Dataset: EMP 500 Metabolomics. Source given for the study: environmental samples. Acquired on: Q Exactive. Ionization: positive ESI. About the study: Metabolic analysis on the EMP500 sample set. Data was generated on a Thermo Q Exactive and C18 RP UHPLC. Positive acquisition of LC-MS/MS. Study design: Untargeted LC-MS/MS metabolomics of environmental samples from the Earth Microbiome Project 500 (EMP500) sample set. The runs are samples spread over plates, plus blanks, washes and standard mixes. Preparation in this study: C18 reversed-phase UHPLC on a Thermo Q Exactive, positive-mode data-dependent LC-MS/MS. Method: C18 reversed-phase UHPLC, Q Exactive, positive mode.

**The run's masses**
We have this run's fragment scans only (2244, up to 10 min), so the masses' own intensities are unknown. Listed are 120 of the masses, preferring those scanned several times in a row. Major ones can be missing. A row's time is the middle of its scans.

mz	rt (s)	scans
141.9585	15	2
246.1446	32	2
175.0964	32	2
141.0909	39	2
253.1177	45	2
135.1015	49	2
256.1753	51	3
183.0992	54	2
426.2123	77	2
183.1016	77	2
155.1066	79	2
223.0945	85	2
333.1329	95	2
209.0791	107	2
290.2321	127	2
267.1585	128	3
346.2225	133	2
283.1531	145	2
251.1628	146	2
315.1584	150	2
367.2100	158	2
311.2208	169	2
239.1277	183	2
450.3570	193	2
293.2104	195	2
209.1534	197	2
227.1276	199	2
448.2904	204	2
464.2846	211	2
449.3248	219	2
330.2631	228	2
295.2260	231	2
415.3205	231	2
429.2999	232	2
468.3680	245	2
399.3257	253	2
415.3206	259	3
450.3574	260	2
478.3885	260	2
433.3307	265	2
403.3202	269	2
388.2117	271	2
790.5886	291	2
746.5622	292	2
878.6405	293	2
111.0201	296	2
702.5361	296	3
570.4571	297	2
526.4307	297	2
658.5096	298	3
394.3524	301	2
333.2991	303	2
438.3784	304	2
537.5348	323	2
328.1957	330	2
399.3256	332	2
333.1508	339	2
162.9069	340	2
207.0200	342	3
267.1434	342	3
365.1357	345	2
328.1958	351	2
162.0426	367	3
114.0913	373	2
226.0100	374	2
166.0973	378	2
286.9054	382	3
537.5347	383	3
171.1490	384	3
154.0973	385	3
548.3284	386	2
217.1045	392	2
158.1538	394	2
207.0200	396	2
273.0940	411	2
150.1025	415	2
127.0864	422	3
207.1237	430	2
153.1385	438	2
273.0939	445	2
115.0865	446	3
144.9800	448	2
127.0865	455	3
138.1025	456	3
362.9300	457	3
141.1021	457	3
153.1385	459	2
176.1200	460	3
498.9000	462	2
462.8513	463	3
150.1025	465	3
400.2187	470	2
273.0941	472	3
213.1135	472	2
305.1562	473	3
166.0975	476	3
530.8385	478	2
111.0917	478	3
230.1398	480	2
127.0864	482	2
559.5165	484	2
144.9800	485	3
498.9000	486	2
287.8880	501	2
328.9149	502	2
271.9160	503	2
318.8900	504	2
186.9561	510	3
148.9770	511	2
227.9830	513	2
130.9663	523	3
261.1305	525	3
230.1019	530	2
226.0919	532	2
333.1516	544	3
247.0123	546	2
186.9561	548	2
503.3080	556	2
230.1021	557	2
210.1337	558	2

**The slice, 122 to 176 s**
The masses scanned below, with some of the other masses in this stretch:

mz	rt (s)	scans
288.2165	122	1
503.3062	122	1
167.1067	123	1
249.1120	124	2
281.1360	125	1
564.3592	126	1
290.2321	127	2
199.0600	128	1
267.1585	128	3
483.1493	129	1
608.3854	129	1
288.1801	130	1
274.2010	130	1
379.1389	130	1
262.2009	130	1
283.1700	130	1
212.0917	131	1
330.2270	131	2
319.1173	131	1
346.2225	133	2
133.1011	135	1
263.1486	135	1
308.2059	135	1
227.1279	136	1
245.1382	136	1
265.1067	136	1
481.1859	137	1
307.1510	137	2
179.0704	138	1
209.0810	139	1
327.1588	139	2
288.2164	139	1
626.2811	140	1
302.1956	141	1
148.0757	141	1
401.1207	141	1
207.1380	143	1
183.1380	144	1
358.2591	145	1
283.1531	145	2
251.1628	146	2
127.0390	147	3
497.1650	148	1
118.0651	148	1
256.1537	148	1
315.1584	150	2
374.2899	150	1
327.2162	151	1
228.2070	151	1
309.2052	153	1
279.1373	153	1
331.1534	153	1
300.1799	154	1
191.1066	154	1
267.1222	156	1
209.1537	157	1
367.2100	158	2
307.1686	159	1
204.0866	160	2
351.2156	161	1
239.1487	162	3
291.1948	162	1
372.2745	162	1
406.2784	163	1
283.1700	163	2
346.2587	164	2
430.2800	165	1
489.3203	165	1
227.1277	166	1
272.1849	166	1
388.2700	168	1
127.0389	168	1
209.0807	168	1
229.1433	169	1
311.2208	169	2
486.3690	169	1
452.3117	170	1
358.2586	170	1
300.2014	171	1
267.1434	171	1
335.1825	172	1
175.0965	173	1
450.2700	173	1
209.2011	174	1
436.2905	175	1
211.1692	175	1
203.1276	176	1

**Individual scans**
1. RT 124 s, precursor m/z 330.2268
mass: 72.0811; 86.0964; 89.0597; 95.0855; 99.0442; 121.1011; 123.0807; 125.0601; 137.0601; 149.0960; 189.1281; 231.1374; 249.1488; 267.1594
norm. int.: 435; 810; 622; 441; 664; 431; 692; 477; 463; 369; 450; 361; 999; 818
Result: Tentative composition C17H32NO5+. Confidence 0.71.
Peaks: 267.1594 = C15H23O4+; 249.1488 = C15H21O3+; 231.1374 = C15H19O2+; 149.0960 = C10H13O+; 137.0601 = C8H9O2+; 125.0601 = C7H9O2+; 123.0807 = C8H11O+; 121.1011 = C9H13+; 99.0442 = C5H7O2+; 95.0855 = C7H11+; 86.0964 = C5H12N+; 72.0811 = C4H10N+

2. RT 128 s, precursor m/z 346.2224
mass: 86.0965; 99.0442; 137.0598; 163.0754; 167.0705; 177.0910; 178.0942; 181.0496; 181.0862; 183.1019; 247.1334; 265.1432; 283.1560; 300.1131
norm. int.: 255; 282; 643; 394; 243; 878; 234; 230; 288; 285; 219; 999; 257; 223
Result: Tentative composition C17H32NO6+. Confidence 0.78.
Peaks: 265.1432 = C15H21O4+; 247.1334 = C15H19O3+; 183.1019 = C10H15O3+; 181.0862 = C10H13O3+; 181.0496 = C9H9O4+; 177.0910 = C11H13O2+; 167.0705 = C9H11O3+; 163.0754 = C10H11O2+; 137.0598 = C8H9O2+; 99.0442 = C5H7O2+

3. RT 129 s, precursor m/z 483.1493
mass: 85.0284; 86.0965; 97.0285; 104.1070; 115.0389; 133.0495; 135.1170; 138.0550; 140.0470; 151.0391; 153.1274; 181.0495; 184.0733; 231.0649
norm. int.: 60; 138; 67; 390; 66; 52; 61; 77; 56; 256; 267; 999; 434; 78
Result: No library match. No formula scored well. By mass alone: 153.1274 C10H17O+, 138.0550 C7H8NO2+, 135.1170 C10H15+, 115.0389 C5H7O3+, 104.1070 C5H14NO+, 97.0285 C5H5O2+, 86.0965 C5H12N+, 85.0284 C4H5O2+.

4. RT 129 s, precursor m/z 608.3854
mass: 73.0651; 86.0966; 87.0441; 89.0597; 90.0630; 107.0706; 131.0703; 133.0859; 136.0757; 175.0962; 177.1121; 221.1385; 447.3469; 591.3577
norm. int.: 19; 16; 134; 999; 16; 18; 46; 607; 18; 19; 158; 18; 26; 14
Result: C26H54O14, [M+NH4]+: HO-PEG13-OH or an isomer (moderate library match). OCCOCCOCCOCCOCCOCCOCCOCCOCCOCCOCCOCCOCCO.
Peaks: 221.1385 = C10H21O5+; 177.1121 = C8H17O4+; 133.0859 = C6H13O3+; 89.0597 = C4H9O2+; 87.0441 = C4H7O2+; 73.0651 = C4H9O+

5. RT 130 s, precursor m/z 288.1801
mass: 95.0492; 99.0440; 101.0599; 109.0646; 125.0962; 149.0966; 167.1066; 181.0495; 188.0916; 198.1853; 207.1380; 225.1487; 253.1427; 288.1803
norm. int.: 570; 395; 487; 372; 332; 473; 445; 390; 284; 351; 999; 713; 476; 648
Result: Ion formula C14H26NO5+; adduct and structure open. Confidence 0.98.
Peaks: 288.1803 = C14H26NO5+ precursor; 253.1427 = C14H21O4+ (loss of H2O + NH3); 225.1487 = C13H21O3+ (loss of CH5NO2); 207.1380 = C13H19O2+; 198.1853 = C12H24NO+ (loss of C2H2O4); 188.0916 = C8H14NO4+; 167.1066 = C10H15O2+; 149.0966 = C10H13O+; 125.0962 = C8H13O+; 109.0646 = C7H9O+; 101.0599 = C5H9O2+; 99.0440 = C5H7O2+; 95.0492 = C6H7O+

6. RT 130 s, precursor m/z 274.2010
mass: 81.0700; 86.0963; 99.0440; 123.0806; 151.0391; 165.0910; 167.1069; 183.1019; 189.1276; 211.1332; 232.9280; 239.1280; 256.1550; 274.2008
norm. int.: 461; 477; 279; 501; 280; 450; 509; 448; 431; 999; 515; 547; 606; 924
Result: Tentative composition C14H28NO4+. Confidence 0.75.
Peaks: 274.2008 = C14H28NO4+ precursor; 211.1332 = C12H19O3+; 189.1276 = C13H17O+; 123.0806 = C8H11O+; 99.0440 = C5H7O2+; 86.0963 = C5H12N+; 81.0700 = C6H9+

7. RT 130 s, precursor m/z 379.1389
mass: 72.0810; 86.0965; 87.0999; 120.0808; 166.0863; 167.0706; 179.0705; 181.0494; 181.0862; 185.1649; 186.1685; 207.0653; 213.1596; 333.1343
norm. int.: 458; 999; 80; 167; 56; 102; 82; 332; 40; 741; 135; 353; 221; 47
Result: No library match. No formula scored well. By mass alone: 120.0808 C8H10N+, 86.0965 C5H12N+, 72.0810 C4H10N+.

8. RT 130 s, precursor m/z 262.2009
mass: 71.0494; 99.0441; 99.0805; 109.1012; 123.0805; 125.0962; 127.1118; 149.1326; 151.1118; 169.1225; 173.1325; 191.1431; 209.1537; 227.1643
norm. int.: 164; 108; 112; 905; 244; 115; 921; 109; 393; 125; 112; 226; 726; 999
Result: Likely formula C13H24O4 ([M+NH4]+, ion C13H28NO4+). Confidence 0.99.
Peaks: 227.1643 = C13H23O3+ (loss of H2O + NH3); 209.1537 = C13H21O2+ (loss of 2 H2O + NH3); 191.1431 = C13H19O+; 173.1325 = C13H17+; 169.1225 = C10H17O2+; 151.1118 = C10H15O+; 149.1326 = C11H17+; 127.1118 = C8H15O+; 125.0962 = C8H13O+; 123.0805 = C8H11O+; 109.1012 = C8H13+; 99.0805 = C6H11O+; 99.0441 = C5H7O2+; 71.0494 = C4H7O+
Possible structures for C13H24O4 [M+NH4]+ (probability): CC(=O)CCC(O)C1(C)CCC(C(C)(C)O)O1 11%; not listed 89%

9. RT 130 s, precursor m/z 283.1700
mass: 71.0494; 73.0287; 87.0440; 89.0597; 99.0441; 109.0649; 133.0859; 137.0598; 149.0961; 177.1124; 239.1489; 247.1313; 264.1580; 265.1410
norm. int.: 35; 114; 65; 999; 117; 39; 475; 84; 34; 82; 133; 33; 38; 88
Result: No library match. No formula scored well. By mass alone: 133.0859 C6H13O3+, 99.0441 C5H7O2+, 89.0597 C4H9O2+, 87.0440 C4H7O2+, 73.0287 C3H5O2+.

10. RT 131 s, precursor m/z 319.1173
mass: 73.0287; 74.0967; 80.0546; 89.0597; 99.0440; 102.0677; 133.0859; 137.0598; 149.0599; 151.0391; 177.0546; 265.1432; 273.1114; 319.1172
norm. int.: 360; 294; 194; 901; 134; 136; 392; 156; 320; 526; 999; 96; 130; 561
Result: Likely formula C17H18O6 ([M+H]+, ion C17H19O6+). A better scan would help confirm this. Confidence 0.84.
Peaks: 319.1172 = C17H19O6+ precursor; 273.1114 = C16H17O4+ (loss of CH2O2); 177.0546 = C10H9O3+; 151.0391 = C8H7O3+; 149.0599 = C9H9O2+; 137.0598 = C8H9O2+; 133.0859 = C6H13O3+; 99.0440 = C5H7O2+; 89.0597 = C4H9O2+; 73.0287 = C3H5O2+

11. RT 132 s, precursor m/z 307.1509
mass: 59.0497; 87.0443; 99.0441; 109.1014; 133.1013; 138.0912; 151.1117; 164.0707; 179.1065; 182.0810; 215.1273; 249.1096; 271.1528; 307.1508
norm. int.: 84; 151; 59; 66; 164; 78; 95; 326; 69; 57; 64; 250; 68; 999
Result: Likely formula C15H24O5 ([M+Na]+, ion C15H24NaO5+). A better scan would help confirm this. Confidence 0.75.
Peaks: 307.1508 = C15H24NaO5+ precursor; 249.1096 = C12H18NaO4+ (loss of C3H6O); 215.1273 = C11H19O4+ (loss of C4H5NaO); 179.1065 = C11H15O2+; 151.1117 = C10H15O+; 133.1013 = C10H13+; 109.1014 = C8H13+; 99.0441 = C5H7O2+; 87.0443 = C4H7O2+; 59.0497 = C3H7O+

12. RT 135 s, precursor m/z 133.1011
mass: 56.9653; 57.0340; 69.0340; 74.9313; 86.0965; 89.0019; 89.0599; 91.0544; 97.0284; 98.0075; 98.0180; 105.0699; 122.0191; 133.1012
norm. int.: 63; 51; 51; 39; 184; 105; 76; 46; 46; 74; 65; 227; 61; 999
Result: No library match. No formula scored well. Losses from the precursor: C2H4 to 105.0699, C3H6 to 91.0544. By mass alone: 105.0699 C8H9+, 91.0544 C7H7+.

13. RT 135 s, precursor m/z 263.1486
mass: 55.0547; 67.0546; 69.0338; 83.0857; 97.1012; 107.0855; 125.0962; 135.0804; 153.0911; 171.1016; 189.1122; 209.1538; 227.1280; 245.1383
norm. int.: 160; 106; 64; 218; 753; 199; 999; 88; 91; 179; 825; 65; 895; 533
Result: Likely the lipid MG 9:1;O2 (C12H22O6, [M+H]+). Confidence 0.78.
Peaks: 245.1383 = C12H21O5+ (loss of H2O); 227.1280 = C12H19O4+ (loss of 2 H2O); 189.1122 = C9H17O4+ (loss of C3H6O2); 171.1016 = C9H15O3+ (loss of C3H8O3); 153.0911 = C9H13O2+; 135.0804 = C9H11O+; 125.0962 = C8H13O+; 107.0855 = C8H11+; 97.1012 = C7H13+; 83.0857 = C6H11+; 69.0338 = C4H5O+; 67.0546 = C5H7+; 55.0547 = C4H7+

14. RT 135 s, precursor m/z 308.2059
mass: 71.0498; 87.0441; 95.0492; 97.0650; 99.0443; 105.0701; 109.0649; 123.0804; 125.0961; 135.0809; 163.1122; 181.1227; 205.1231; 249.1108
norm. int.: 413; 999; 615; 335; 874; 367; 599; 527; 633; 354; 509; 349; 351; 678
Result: Tentative composition C14H30NO6+. Another ion of the same compound would help confirm this. Confidence 0.71.
Peaks: 205.1231 = C13H17O2+; 181.1227 = C11H17O2+; 163.1122 = C11H15O+; 135.0809 = C9H11O+; 125.0961 = C8H13O+; 123.0804 = C8H11O+; 109.0649 = C7H9O+; 105.0701 = C8H9+; 99.0443 = C5H7O2+; 97.0650 = C6H9O+; 95.0492 = C6H7O+; 87.0441 = C4H7O2+; 71.0498 = C4H7O+

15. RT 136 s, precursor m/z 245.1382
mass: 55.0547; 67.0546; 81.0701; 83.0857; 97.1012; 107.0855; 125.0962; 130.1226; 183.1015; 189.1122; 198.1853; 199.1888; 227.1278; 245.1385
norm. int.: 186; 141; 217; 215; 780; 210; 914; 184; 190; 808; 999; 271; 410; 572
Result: Comes out with scan 13, and the two masses fit one molecule, C12H22O6, as [M+H]+ there and [M+H-H2O]+ here. That would make the ion C12H21O5+.
Peaks: 245.1385 = C12H21O5+ precursor; 227.1278 = C12H19O4+ (loss of H2O); 189.1122 = C9H17O4+ (loss of C3H4O); 183.1015 = C10H15O3+ (loss of C2H6O2); 125.0962 = C8H13O+; 107.0855 = C8H11+; 97.1012 = C7H13+; 83.0857 = C6H11+; 81.0701 = C6H9+; 67.0546 = C5H7+; 55.0547 = C4H7+

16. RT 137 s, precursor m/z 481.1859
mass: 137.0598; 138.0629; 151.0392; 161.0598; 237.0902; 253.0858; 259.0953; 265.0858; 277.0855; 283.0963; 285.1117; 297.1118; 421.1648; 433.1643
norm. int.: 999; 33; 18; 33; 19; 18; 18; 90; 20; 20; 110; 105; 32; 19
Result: Likely formula C27H28O8 ([M+H]+, ion C27H29O8+). Confidence 0.78.
Peaks: 297.1118 = C18H17O4+; 285.1117 = C17H17O4+; 265.0858 = C17H13O3+; 137.0598 = C8H9O2+

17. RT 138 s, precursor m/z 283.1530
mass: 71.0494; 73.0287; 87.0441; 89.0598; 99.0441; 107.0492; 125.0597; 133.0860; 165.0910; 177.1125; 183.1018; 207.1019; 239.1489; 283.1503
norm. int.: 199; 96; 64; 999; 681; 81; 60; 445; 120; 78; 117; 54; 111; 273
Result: Likely formula C15H22O5 ([M+H]+, ion C15H23O5+). A better scan would help confirm this. Confidence 0.78.
Peaks: 207.1019 = C12H15O3+ (loss of C3H8O2); 183.1018 = C10H15O3+; 177.1125 = C8H17O4+; 165.0910 = C10H13O2+; 133.0860 = C6H13O3+; 125.0597 = C7H9O2+; 107.0492 = C7H7O+; 99.0441 = C5H7O2+; 89.0598 = C4H9O2+; 87.0441 = C4H7O2+; 73.0287 = C3H5O2+; 71.0494 = C4H7O+

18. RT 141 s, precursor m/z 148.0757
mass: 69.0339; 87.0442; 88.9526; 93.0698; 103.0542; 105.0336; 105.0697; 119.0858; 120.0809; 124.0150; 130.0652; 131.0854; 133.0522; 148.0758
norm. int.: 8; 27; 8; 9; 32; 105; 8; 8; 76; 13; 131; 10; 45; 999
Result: Likely formula C9H9NO ([M+H]+, ion C9H10NO+). Confidence 0.97.
Peaks: 148.0758 = C9H10NO+ precursor; 133.0522 = C8H7NO+•; 130.0652 = C9H8N+ (loss of H2O); 120.0809 = C8H10N+ (loss of CO); 105.0697 = C8H9+ (loss of HNCO); 105.0336 = C7H5O+ (loss of C2H5N); 103.0542 = C8H7+ (loss of CH3NO); 93.0698 = C7H9+ (loss of C2HNO); 69.0339 = C4H5O+ (loss of C5H5N)

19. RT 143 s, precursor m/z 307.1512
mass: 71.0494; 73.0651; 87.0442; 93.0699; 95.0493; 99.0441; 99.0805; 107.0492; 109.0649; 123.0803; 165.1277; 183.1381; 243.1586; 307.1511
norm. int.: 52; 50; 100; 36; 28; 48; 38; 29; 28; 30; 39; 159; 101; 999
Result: Likely formula C15H24O5 ([M+Na]+, ion C15H24NaO5+). Confidence 0.79.
Peaks: 307.1511 = C15H24NaO5+ precursor; 243.1586 = C13H23O4+ (loss of C2HNaO); 183.1381 = C11H19O2+; 165.1277 = C11H17O+; 123.0803 = C8H11O+; 109.0649 = C7H9O+; 107.0492 = C7H7O+; 99.0805 = C6H11O+; 99.0441 = C5H7O2+; 95.0493 = C6H7O+; 93.0699 = C7H9+; 87.0442 = C4H7O2+; 73.0651 = C4H9O+; 71.0494 = C4H7O+

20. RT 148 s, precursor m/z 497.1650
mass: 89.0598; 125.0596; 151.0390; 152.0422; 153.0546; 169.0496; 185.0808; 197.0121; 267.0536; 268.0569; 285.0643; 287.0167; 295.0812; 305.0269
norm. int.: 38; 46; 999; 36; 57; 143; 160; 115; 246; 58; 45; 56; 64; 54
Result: Likely formula C23H28O12 ([M+H]+, ion C23H29O12+). Confidence 0.95. Class: Tannins.
Peaks: 295.0812 = C14H15O7+; 185.0808 = C9H13O4+; 169.0496 = C8H9O4+; 153.0546 = C8H9O3+; 151.0390 = C8H7O3+; 125.0596 = C7H9O2+
Possible structures for C23H28O12 [M+H]+ (probability): COc1cc(C(=O)OCC2OC(Oc3cc(OC)c(OC)c(OC)c3)C(O)C(O)C2O)ccc1O 52%; not listed 48%

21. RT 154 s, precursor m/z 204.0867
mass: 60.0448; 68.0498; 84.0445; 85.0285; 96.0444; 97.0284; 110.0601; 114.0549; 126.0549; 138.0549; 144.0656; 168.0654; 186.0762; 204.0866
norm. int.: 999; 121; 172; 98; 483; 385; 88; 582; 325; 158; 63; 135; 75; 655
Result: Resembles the [M+H-H2O]+ spectrum of Glucosamine (NC1C(O)OC(CO)C(O)C1O, m/z 162.0761); the precursor differs by +C2H2O. (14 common, 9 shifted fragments) That gives C8H14NO5+. The scaffold is a hypothesis.
Peaks: 204.0866 = C8H14NO5+ precursor; 186.0762 = C8H12NO4+ (loss of H2O); 168.0654 = C8H10NO3+ (loss of 2 H2O); 144.0656 = C6H10NO3+ (loss of C2H4O2); 138.0549 = C7H8NO2+; 126.0549 = C6H8NO2+ (loss of C2H6O3); 114.0549 = C5H8NO2+ (loss of C3H6O3); 110.0601 = C6H8NO+ (loss of C2H6O4); 97.0284 = C5H5O2+; 96.0444 = C5H6NO+; 85.0285 = C4H5O2+; 84.0445 = C4H6NO+; 68.0498 = C4H6N+; 60.0448 = C2H6NO+

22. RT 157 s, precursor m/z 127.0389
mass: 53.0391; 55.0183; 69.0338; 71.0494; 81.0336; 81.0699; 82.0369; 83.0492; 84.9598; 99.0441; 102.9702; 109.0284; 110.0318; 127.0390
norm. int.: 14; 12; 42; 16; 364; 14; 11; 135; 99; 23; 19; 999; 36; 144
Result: Ion formula C6H7O3+; adduct and structure open. Confidence 1.00.
Peaks: 127.0390 = C6H7O3+ precursor; 109.0284 = C6H5O2+ (loss of H2O); 83.0492 = C5H7O+ (loss of CO2); 81.0336 = C5H5O+ (loss of CH2O2); 69.0338 = C4H5O+ (loss of C2H2O2)

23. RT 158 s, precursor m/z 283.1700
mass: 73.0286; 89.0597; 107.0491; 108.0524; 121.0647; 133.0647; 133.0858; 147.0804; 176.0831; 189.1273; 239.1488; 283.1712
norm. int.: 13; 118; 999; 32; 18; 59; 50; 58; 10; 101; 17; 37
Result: Ion formula C19H23O2+; adduct and structure open. Confidence 0.99.
Peaks: 283.1712 = C19H23O2+ precursor; 189.1273 = C13H17O+ (loss of C6H6O); 147.0804 = C10H11O+; 133.0647 = C9H9O+; 107.0491 = C7H7O+

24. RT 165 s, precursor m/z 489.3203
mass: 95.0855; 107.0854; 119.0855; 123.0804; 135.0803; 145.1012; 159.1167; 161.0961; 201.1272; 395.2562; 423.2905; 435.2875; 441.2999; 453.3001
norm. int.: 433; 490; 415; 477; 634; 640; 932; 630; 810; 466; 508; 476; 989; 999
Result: Ion formula C29H45O6+; adduct and structure open. Confidence 1.00.
Peaks: 453.3001 = C29H41O4+ (loss of 2 H2O); 441.2999 = C28H41O4+ (loss of CH4O2); 435.2875 = C29H39O3+ (loss of 3 H2O); 423.2905 = C28H39O3+; 395.2562 = C26H35O3+; 201.1272 = C14H17O+; 161.0961 = C11H13O+; 159.1167 = C12H15+; 145.1012 = C11H13+; 135.0803 = C9H11O+; 123.0804 = C8H11O+; 119.0855 = C9H11+; 107.0854 = C8H11+; 95.0855 = C7H11+

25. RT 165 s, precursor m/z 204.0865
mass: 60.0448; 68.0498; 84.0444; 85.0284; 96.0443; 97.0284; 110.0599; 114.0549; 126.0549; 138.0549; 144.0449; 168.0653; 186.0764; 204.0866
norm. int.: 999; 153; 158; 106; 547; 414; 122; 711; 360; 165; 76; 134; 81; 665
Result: Level 3: related to the [M+H-H2O]+ ion of Glucosamine, NC1C(O)OC(CO)C(O)C1O, with +C2H2O (+42.0106 Da). 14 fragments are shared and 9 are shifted. Ion formula C8H14NO5+. The scaffold is a hypothesis.
Peaks: 204.0866 = C8H14NO5+ precursor; 186.0764 = C8H12NO4+ (loss of H2O); 168.0653 = C8H10NO3+ (loss of 2 H2O); 138.0549 = C7H8NO2+; 126.0549 = C6H8NO2+ (loss of C2H6O3); 114.0549 = C5H8NO2+ (loss of C3H6O3); 110.0599 = C6H8NO+ (loss of C2H6O4); 97.0284 = C5H5O2+; 96.0443 = C5H6NO+; 85.0284 = C4H5O2+; 84.0444 = C4H6NO+; 68.0498 = C4H6N+; 60.0448 = C2H6NO+

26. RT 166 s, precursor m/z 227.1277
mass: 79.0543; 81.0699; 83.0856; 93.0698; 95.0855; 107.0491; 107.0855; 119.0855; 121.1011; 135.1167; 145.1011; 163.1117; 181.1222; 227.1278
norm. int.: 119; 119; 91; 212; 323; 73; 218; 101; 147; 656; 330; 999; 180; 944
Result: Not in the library, but it fragments like Dodecanedioic acid (O=C(O)CCCCCCCCCCC(=O)O) offset by -4.0313 = -H4. (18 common, 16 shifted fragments) Likely C12H18O4, observed as [M+H]+. The scaffold is a hypothesis.
Peaks: 227.1278 = C12H19O4+ precursor; 181.1222 = C11H17O2+ (loss of CH2O2); 163.1117 = C11H15O+ (loss of CH2O2 + H2O); 145.1011 = C11H13+; 135.1167 = C10H15+ (loss of C2H4O4); 121.1011 = C9H13+; 119.0855 = C9H11+; 107.0855 = C8H11+; 107.0491 = C7H7O+; 95.0855 = C7H11+; 93.0698 = C7H9+; 83.0856 = C6H11+; 81.0699 = C6H9+; 79.0543 = C6H7+

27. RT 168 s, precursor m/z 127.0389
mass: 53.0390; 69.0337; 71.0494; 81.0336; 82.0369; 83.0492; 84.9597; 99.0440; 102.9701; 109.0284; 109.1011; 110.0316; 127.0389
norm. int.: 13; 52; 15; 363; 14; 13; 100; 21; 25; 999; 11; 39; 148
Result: Ion formula C6H7O3+; adduct and structure open. Confidence 1.00.
Peaks: 127.0389 = C6H7O3+ precursor; 109.0284 = C6H5O2+ (loss of H2O); 81.0336 = C5H5O+ (loss of CH2O2); 69.0337 = C4H5O+ (loss of C2H2O2)

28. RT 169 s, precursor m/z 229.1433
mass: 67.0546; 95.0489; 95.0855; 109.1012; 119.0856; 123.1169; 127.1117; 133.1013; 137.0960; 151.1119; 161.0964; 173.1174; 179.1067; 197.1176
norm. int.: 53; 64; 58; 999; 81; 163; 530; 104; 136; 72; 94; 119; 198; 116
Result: Likely formula C12H20O4 ([M+H]+, ion C12H21O4+). Confidence 0.99. Class: Keto acids and derivatives.
Peaks: 197.1176 = C11H17O3+ (loss of CH4O); 179.1067 = C11H15O2+; 173.1174 = C9H17O3+ (loss of C3H4O); 161.0964 = C11H13O+; 151.1119 = C10H15O+ (loss of C2H6O3); 137.0960 = C9H13O+ (loss of C3H8O3); 133.1013 = C10H13+; 127.1117 = C8H15O+; 123.1169 = C9H15+; 119.0856 = C9H11+; 109.1012 = C8H13+; 95.0855 = C7H11+; 95.0489 = C6H7O+; 67.0546 = C5H7+

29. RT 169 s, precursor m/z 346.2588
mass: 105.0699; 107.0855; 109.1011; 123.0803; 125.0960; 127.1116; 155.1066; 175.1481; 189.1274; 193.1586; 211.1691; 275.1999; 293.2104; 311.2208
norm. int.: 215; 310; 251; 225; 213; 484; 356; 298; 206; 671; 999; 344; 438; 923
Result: Likely formula C18H32O5 ([M+NH4]+, ion C18H36NO5+). Confidence 0.92.
Peaks: 311.2208 = C18H31O4+ (loss of H2O + NH3); 293.2104 = C18H29O3+ (loss of 2 H2O + NH3); 275.1999 = C18H27O2+; 211.1691 = C13H23O2+; 189.1274 = C13H17O+; 175.1481 = C13H19+; 155.1066 = C9H15O2+; 127.1116 = C8H15O+; 125.0960 = C8H13O+; 123.0803 = C8H11O+; 109.1011 = C8H13+; 107.0855 = C8H11+; 105.0699 = C8H9+

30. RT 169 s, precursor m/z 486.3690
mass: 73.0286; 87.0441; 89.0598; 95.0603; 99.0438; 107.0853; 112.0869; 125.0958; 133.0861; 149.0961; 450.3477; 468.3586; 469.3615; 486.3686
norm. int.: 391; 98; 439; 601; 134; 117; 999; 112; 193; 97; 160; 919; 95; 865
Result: Likely formula C29H47N3O3 ([M+H]+, ion C29H48N3O3+). Confidence 0.92. Class: Steroids and steroid derivatives.
Peaks: 486.3686 = C29H48N3O3+ precursor; 468.3586 = C29H46N3O2+ (loss of H2O); 450.3477 = C29H44N3O+ (loss of 2 H2O); 149.0961 = C10H13O+; 125.0958 = C8H13O+; 112.0869 = C5H10N3+; 107.0853 = C8H11+; 99.0438 = C5H7O2+; 95.0603 = C5H7N2+; 87.0441 = C4H7O2+; 73.0286 = C3H5O2+
Possible structures for C29H47N3O3 [M+H]+ (probability): CC(CCC(=O)O)C1CCC2C3C(O)CC4CC(NCCc5c[nH]cn5)CCC4(C)C3CCC12C 22%; CC(CCC(=O)NCCc1cnc[nH]1)C1CCC2C3CC(O)C4CC(O)CCC4(C)C3CCC12C (in silico) 10%; CC(CCC(=O)NCCc1cnc[nH]1)C1CCC2C3C(O)CC4CC(O)CCC4(C)C3CCC12C (in silico) 4%; not listed 64%

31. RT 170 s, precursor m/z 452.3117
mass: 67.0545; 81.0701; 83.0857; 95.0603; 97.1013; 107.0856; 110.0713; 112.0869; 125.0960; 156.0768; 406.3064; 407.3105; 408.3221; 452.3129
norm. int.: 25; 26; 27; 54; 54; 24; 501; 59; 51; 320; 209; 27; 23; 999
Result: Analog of C16:0 N-Acyl Histidine (CCCCCCCCCCCCCCCC(=O)NC(Cc1c[nH]cn1)C(=O)O); mass difference +58.0055, +C2H2O2. 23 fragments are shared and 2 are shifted. Formula C24H41N3O5, [M+H]+. The formula is firmer than the structure.
Peaks: 452.3129 = C24H42N3O5+ precursor; 406.3064 = C23H40N3O3+ (loss of CH2O2); 156.0768 = C6H10N3O2+; 125.0960 = C8H13O+; 110.0713 = C5H8N3+; 107.0856 = C8H11+; 97.1013 = C7H13+; 95.0603 = C5H7N2+; 83.0857 = C6H11+; 81.0701 = C6H9+

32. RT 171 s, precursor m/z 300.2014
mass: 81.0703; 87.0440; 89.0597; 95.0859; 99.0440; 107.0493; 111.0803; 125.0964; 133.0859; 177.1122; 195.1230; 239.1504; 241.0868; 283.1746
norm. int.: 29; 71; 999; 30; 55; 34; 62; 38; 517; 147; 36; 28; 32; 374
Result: [M+NH4]+ of C12H26O7: Hexaethylene glycol, OCCOCCOCCOCCOCCOCCO. Confidence 0.91. Class: Organooxygen compounds.
Peaks: 283.1746 = C12H27O7+ (loss of NH3); 133.0859 = C6H13O3+ (piece *CCOCCOCCO); 111.0803 = C7H11O+; 99.0440 = C5H7O2+; 89.0597 = C4H9O2+ (piece *CCOCCO); 87.0440 = C4H7O2+
Possible structures for C12H26O7 [M+NH4]+ (probability): Hexaethylene glycol, OCCOCCOCCOCCOCCOCCO 91%; not listed 9%

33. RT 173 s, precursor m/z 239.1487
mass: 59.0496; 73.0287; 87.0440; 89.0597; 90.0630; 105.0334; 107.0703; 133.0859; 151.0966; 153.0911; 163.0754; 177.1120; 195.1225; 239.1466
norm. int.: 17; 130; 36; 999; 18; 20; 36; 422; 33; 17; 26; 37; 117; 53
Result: Ion formula C10H23O6+; adduct and structure open. Confidence 1.00. Class: Organooxygen compounds.
Peaks: 239.1466 = C10H23O6+ precursor; 195.1225 = C8H19O5+ (loss of C2H4O); 133.0859 = C6H13O3+; 89.0597 = C4H9O2+; 73.0287 = C3H5O2+

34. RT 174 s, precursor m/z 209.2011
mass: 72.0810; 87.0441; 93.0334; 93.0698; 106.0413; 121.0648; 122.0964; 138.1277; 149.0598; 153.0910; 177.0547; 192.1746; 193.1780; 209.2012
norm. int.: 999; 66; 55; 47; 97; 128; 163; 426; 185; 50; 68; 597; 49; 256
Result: Likely formula C13H24N2 ([M+H]+, ion C13H25N2+). Confidence 0.93.
Peaks: 209.2012 = C13H25N2+ precursor; 192.1746 = C13H22N+ (loss of NH3); 138.1277 = C9H16N+ (loss of C4H9N); 122.0964 = C8H12N+ (loss of C5H13N); 93.0698 = C7H9+; 72.0810 = C4H10N+

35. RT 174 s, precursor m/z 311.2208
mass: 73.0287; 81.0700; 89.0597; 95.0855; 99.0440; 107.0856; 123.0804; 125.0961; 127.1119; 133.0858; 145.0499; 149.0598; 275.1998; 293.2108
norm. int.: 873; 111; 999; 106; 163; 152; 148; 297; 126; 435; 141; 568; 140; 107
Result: Ion formula C18H31O4+; adduct and structure open. Confidence 1.00.
Peaks: 293.2108 = C18H29O3+ (loss of H2O); 275.1998 = C18H27O2+ (loss of 2 H2O); 149.0598 = C9H9O2+; 145.0499 = C6H9O4+; 127.1119 = C8H15O+; 125.0961 = C8H13O+; 123.0804 = C8H11O+; 107.0856 = C8H11+; 99.0440 = C5H7O2+; 95.0855 = C7H11+; 81.0700 = C6H9+; 73.0287 = C3H5O2+

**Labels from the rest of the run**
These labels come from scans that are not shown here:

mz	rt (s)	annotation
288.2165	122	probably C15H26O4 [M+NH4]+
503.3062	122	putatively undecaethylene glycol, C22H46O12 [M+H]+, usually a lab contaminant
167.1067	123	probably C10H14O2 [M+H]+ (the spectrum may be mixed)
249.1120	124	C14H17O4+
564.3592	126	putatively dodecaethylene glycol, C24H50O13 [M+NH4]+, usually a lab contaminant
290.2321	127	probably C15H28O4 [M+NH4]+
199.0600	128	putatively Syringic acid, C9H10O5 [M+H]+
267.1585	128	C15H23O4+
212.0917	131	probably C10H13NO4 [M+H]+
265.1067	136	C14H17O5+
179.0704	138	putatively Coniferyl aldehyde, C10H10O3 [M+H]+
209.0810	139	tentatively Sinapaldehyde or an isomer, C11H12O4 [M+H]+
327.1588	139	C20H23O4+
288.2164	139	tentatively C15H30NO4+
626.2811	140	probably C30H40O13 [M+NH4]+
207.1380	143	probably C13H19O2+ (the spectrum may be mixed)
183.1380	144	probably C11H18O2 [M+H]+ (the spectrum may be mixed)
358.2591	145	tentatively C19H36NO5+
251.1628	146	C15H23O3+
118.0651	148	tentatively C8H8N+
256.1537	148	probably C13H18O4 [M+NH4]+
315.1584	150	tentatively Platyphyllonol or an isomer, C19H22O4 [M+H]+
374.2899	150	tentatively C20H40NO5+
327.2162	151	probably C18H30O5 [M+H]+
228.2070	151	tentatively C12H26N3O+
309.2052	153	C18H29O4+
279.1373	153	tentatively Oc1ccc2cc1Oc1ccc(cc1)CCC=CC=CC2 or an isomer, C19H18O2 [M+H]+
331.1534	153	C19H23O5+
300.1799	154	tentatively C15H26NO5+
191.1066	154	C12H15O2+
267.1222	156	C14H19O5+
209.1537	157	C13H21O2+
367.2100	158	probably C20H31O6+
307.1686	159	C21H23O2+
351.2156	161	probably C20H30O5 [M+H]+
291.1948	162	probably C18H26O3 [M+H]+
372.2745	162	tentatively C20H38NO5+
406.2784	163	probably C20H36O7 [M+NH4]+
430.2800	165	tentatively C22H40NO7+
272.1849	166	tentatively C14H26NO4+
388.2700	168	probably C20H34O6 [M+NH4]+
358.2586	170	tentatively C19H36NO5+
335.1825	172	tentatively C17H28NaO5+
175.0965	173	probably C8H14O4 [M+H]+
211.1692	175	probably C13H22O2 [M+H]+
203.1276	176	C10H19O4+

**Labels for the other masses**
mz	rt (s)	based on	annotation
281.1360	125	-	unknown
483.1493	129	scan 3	unknown
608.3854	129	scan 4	tentatively HO-PEG13-OH or an isomer, C26H54O14 [M+NH4]+, usually a lab contaminant
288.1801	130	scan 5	C14H26NO5+
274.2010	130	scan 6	tentatively C14H28NO4+
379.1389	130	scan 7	unknown
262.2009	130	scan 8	probably C13H24O4 [M+NH4]+
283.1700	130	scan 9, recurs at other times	unknown (perhaps background, or a peak's tail)
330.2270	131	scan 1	tentatively C17H32NO5+
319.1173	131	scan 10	probably C17H18O6 [M+H]+
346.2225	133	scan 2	tentatively C17H32NO6+
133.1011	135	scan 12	unknown
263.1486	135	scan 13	likely MG 9:1;O2, C12H22O6 [M+H]+
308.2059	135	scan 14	tentatively C14H30NO6+
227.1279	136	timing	probably [M+H-2H2O]+ of the molecule that gives 263.1486 (likely MG 9:1;O2)
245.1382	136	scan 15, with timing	probably [M+H-H2O]+ of the molecule that gives 263.1486 (likely MG 9:1;O2)
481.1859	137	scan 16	probably C27H28O8 [M+H]+
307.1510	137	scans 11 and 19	probably C15H24O5 [M+Na]+
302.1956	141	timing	probably [M+NH4]+ of the molecule that gives 307.1510 (C15H24O5)
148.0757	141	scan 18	probably C9H9NO [M+H]+
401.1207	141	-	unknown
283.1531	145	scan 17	probably C15H22O5 [M+H]+
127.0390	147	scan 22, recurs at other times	C6H7O3+ (perhaps background, or a peak's tail)
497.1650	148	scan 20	probably C23H28O12 [M+H]+
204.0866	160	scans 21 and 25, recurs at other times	C8H14NO5+ (perhaps background, or a peak's tail)
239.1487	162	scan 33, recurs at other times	C10H23O6+ (perhaps background, or a peak's tail)
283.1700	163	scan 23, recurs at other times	C19H23O2+ (perhaps background, or a peak's tail)
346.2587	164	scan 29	probably C18H32O5 [M+NH4]+
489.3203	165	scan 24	C29H45O6+
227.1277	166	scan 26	probably C12H18O4 [M+H]+
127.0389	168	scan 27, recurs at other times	C6H7O3+ (perhaps background, or a peak's tail)
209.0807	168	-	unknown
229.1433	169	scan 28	probably C12H20O4 [M+H]+
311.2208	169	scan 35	C18H31O4+
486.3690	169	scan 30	probably C29H47N3O3 [M+H]+
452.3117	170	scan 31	probably C24H41N3O5 [M+H]+
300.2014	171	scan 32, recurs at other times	Hexaethylene glycol, C12H26O7 [M+NH4]+, usually a lab contaminant (perhaps background, or a peak's tail)
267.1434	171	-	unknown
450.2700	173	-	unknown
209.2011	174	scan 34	probably C13H24N2 [M+H]+
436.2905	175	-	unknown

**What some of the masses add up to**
- At 135 s, 3 masses probably come from one molecule, likely MG 9:1;O2 (C12H22O6): 263.1486 [M+H]+, 245.1382 [M+H-H2O]+ and 227.1279 [M+H-2H2O]+.
- At 137 s, 2 masses probably come from one molecule, C15H24O5: 307.1510 [M+Na]+ and 302.1956 [M+NH4]+.